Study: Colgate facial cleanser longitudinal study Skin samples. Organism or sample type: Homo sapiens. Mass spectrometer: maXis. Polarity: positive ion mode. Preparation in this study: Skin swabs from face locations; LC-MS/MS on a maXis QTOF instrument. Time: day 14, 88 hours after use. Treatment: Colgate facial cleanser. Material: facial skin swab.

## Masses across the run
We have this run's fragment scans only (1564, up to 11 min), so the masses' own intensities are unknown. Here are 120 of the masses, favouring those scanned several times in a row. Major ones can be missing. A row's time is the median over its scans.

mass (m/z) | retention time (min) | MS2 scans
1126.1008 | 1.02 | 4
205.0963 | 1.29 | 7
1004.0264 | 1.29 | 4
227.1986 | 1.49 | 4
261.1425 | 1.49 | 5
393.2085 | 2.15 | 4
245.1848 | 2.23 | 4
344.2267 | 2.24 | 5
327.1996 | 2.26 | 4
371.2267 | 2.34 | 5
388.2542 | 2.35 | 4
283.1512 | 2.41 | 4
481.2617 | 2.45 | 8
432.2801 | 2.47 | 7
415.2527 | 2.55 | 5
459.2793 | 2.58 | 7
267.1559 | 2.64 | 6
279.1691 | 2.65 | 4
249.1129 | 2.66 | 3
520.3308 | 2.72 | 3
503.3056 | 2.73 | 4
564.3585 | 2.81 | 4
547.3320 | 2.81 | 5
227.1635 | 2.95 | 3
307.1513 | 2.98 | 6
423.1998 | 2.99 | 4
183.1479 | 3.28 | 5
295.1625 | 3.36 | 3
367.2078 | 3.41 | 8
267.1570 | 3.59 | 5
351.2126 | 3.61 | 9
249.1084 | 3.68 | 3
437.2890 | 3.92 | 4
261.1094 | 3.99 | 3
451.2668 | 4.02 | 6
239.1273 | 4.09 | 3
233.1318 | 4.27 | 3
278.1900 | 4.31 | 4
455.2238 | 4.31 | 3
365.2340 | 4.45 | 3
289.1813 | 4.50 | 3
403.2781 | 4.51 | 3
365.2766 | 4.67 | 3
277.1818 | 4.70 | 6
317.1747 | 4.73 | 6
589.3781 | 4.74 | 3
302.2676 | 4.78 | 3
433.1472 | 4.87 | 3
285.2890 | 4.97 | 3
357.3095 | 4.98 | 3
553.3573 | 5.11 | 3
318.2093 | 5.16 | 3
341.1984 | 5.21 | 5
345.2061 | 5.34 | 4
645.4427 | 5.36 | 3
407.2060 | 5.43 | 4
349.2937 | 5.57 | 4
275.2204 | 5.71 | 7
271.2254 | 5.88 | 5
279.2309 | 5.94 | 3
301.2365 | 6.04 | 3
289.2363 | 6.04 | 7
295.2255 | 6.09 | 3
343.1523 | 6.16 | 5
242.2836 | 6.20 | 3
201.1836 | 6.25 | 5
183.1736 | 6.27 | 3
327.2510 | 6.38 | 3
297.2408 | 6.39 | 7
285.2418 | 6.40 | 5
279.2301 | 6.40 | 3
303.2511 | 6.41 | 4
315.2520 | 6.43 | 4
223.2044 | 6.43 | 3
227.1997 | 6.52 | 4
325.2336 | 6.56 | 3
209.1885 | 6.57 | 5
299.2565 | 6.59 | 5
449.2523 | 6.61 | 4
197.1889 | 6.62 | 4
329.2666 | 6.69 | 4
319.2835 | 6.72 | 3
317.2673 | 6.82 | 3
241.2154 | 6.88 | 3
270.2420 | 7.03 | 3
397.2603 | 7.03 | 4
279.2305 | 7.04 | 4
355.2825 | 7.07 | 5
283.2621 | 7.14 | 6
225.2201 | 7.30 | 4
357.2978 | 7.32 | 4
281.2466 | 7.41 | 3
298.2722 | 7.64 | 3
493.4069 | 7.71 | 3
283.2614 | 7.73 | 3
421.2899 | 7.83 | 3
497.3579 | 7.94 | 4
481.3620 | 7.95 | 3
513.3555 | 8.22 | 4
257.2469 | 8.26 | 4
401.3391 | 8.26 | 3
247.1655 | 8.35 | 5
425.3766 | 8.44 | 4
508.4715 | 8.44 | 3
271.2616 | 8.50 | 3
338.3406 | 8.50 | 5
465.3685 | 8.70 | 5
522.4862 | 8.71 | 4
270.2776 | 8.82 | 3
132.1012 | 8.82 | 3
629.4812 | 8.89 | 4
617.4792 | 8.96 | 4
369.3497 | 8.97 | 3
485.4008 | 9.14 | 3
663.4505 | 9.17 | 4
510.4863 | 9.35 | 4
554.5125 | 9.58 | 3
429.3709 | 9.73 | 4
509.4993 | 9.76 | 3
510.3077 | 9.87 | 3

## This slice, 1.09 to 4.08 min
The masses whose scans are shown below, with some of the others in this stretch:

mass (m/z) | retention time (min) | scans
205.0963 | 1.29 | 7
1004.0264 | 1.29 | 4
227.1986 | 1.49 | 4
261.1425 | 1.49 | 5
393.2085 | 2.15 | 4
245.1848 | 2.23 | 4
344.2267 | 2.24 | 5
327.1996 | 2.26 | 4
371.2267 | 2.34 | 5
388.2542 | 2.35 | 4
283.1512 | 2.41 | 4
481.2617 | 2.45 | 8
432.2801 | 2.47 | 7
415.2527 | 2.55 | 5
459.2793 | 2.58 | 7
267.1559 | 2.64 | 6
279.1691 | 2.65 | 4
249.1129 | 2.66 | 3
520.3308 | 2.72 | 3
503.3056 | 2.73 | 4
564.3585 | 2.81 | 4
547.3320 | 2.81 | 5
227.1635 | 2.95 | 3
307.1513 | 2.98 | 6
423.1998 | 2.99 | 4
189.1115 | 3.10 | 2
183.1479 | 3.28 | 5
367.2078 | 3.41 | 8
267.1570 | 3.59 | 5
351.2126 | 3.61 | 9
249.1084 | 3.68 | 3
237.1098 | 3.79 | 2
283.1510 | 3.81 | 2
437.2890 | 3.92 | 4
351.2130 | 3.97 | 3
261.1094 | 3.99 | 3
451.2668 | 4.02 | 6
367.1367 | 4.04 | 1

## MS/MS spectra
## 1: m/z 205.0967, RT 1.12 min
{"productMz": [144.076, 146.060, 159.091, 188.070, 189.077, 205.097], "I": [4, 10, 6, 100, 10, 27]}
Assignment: Putatively Tryptophan (C11H12N2O2, [M+H]+): NC(Cc1c[nH]c2ccccc12)C(=O)O Alternative with the same formula: O=C(O)CNCc1c[nH]c2ccccc12. (Indoles and derivatives).
Peak formulas, by exact mass:
- 146.060 C9H8NO+ loss of C2H5NO
- 159.091 C10H11N2+ loss of CH2O2
- 188.070 C11H10NO2+ loss of NH3
- 205.097 precursor

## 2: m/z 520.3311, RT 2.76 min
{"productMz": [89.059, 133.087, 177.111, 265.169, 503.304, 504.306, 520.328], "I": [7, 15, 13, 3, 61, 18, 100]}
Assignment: Ion formula C22H50NO12+; adduct and structure open. Class: Organooxygen compounds.
Peak formulas, by exact mass:
- 89.059 C4H9O2+
- 177.111 C8H17O4+
- 503.304 C22H47O12+ loss of NH3
- 520.328 precursor

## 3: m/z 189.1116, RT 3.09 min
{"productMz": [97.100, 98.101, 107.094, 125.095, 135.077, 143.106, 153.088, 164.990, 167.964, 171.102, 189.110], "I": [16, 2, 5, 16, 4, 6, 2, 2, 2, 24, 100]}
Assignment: Putatively Azelaic acid (C9H16O4, [M+H]+): O=C(O)CCCCCCCC(=O)O No standard was run, so an isomer is possible. Compound class: Lipids and lipid-like molecules > Fatty Acyls.
Peak formulas, by exact mass:
- 125.095 C8H13O+ loss of CH2O2 + H2O
- 143.106 C8H15O2+ loss of CH2O2
- 171.102 C9H15O3+ loss of H2O
- 189.110 precursor

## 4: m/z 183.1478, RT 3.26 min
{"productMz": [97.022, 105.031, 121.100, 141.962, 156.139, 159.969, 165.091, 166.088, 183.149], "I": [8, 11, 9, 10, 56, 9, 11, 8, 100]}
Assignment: Ion C10H19N2O+, likely [M+H]+ of C10H18N2O; structure open.
Structure candidates for C10H18N2O [M+H]+, most likely first:
- 2-methyl-2-(oxolan-2-ylmethylamino)butanenitrile, CCC(C)(C#N)NCC1CCCO1 4%
- 2-(oxolan-2-ylmethylamino)pentanenitrile, CCCC(C#N)NCC1CCCO1 3%
- CN(CC1CCCO1)C(C)(C)C#N 3%
- something else 90%
Peak formulas, by exact mass:
- 121.100 C9H13+ loss of CH6N2O
- 156.139 C9H18NO+ loss of HCN
- 183.149 precursor

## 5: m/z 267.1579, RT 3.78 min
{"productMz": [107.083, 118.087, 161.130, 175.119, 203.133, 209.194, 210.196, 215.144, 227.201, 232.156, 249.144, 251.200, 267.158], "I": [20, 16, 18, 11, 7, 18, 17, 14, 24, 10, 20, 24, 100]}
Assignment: Best ion formula, uncertain: C15H23O4+. A better scan would help confirm this.

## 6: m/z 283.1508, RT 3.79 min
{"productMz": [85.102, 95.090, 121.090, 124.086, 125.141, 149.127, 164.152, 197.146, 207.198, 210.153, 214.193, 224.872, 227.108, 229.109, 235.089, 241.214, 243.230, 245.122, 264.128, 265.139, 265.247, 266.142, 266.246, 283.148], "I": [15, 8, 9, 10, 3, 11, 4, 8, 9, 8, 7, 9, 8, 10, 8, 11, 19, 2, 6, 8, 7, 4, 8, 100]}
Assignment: Precursor loses H2O to 265.139. By mass alone: 149.127 C6H17N2O2+, 85.102 C6H13+. No confident formula. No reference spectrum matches.

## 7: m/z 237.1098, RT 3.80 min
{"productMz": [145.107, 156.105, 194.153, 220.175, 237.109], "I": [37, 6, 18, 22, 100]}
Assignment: Best ion formula, uncertain: C11H18NaO4+. A better scan would help confirm this.

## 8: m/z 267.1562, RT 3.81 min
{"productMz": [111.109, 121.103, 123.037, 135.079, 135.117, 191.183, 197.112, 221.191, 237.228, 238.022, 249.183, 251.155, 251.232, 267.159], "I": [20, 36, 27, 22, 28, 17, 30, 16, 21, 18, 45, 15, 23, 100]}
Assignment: Best ion formula, uncertain: C15H23O4+. A better scan would help confirm this. Much of the strong signal is not assigned to this ion.

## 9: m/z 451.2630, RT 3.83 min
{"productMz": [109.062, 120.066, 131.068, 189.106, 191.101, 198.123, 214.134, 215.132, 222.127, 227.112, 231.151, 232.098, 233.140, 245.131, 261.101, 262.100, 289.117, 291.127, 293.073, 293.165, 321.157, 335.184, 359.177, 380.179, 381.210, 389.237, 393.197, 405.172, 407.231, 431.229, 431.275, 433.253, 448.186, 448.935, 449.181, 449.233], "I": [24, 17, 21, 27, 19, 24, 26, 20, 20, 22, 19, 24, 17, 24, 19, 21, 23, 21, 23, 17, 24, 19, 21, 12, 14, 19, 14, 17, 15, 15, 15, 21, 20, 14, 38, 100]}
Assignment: Precursor loses H2O to 433.253. By mass alone: 120.066 C4H10NO3+. No confident formula. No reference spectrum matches.

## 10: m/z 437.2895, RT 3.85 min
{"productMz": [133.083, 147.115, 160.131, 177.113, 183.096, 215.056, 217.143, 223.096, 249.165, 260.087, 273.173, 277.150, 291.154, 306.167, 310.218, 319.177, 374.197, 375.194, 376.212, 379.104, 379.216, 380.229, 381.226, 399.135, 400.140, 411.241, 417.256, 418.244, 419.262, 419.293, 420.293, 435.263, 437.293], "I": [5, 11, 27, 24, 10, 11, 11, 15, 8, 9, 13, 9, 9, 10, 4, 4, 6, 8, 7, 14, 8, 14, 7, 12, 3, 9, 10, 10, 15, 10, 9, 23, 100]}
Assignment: Best ion formula, uncertain: C25H41O6+.

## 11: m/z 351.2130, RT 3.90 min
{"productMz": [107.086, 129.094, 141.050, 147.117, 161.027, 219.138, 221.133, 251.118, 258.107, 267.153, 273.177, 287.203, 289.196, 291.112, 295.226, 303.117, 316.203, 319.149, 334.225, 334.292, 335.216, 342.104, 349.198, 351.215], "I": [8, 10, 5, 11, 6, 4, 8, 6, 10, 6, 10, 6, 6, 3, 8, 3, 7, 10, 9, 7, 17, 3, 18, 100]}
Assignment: Best ion formula, uncertain: C20H31O5+. A better scan would help confirm this.

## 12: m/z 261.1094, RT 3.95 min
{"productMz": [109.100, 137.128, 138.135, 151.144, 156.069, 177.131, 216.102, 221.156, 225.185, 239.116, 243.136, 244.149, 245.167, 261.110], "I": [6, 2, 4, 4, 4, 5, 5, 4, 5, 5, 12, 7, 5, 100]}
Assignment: Best ion formula, uncertain: C15H17O4+. A better scan would help confirm this.

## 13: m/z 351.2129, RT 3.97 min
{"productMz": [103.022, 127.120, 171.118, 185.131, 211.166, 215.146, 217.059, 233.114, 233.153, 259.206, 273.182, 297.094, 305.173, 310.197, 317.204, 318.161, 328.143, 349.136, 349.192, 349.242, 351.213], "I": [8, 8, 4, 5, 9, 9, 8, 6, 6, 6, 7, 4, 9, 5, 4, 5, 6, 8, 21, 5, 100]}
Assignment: Best ion formula, uncertain: C20H31O5+. A better scan would help confirm this.

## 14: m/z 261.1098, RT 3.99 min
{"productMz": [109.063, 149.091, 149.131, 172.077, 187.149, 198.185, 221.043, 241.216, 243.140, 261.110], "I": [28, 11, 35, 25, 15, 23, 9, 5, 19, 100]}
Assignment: Best ion formula, uncertain: C15H17O4+. A better scan would help confirm this.

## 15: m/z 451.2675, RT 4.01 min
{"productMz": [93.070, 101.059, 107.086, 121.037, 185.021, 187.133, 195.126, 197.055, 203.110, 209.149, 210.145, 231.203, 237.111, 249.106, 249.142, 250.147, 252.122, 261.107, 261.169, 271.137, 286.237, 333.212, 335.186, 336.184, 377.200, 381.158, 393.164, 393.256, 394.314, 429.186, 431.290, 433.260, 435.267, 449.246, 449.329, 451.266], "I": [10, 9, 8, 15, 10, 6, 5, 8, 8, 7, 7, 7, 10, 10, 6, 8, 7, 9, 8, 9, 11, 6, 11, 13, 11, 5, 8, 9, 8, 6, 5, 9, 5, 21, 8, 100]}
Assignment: By mass alone: 107.086 C8H11+, 93.070 C7H9+. No confident formula. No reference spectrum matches.

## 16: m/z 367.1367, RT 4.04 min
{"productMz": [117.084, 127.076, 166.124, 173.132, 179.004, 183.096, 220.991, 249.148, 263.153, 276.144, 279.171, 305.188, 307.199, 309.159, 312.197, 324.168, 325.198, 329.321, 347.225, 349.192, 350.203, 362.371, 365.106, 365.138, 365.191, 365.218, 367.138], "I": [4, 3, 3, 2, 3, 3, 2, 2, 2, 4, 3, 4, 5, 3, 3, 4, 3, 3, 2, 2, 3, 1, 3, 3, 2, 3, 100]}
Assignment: By mass alone: 173.132 C13H17+, 127.076 C7H11O2+. No confident formula. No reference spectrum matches.

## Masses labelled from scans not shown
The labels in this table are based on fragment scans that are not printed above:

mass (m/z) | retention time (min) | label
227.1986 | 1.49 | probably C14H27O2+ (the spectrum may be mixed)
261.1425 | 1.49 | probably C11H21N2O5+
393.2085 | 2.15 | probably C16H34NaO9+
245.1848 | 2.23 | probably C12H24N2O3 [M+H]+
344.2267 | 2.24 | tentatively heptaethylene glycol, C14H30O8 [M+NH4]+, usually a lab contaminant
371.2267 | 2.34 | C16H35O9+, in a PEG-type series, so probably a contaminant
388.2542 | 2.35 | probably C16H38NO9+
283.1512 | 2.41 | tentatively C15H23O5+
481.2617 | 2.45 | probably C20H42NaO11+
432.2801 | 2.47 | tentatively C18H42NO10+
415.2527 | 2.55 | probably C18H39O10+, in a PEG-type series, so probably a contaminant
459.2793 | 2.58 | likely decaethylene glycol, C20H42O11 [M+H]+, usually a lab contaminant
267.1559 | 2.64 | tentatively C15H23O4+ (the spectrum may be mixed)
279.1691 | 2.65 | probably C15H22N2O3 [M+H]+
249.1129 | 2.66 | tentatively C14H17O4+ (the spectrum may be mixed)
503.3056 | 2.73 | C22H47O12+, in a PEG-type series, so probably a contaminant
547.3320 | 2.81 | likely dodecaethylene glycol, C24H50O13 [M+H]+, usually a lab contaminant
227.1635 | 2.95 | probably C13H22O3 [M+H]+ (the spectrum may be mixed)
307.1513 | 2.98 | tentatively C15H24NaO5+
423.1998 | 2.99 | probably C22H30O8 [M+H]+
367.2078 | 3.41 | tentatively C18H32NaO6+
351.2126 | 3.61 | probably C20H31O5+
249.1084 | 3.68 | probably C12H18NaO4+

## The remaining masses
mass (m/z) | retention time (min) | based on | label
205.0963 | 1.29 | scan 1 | putatively Tryptophan or an isomer, C11H12N2O2 [M+H]+
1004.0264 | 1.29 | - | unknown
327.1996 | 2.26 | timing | probably [M+H]+ of the molecule that gives 344.2267 (tentatively heptaethylene glycol), usually a lab contaminant
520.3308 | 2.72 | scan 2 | C22H50NO12+
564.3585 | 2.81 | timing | probably [M+NH4]+ of the molecule that gives 547.3320 (likely dodecaethylene glycol), usually a lab contaminant
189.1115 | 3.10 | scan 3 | putatively Azelaic acid, C9H16O4 [M+H]+
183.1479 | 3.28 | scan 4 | probably C10H18N2O [M+H]+
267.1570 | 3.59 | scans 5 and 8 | tentatively C15H23O4+
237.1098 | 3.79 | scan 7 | tentatively C11H18NaO4+
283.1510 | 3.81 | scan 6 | unknown
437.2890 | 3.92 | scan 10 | tentatively C25H41O6+
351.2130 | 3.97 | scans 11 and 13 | tentatively C20H31O5+
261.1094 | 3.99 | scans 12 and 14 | tentatively C15H17O4+
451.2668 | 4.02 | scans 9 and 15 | unknown
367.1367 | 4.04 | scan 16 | unknown

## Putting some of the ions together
- At 2.24 min, 2 masses probably come from one molecule, tentatively heptaethylene glycol (C14H30O8), usually a lab contaminant: 344.2267 [M+NH4]+ and 327.1996 [M+H]+.
- At 2.81 min, 2 masses probably come from one molecule, likely dodecaethylene glycol (C24H50O13), usually a lab contaminant: 547.3320 [M+H]+ and 564.3585 [M+NH4]+.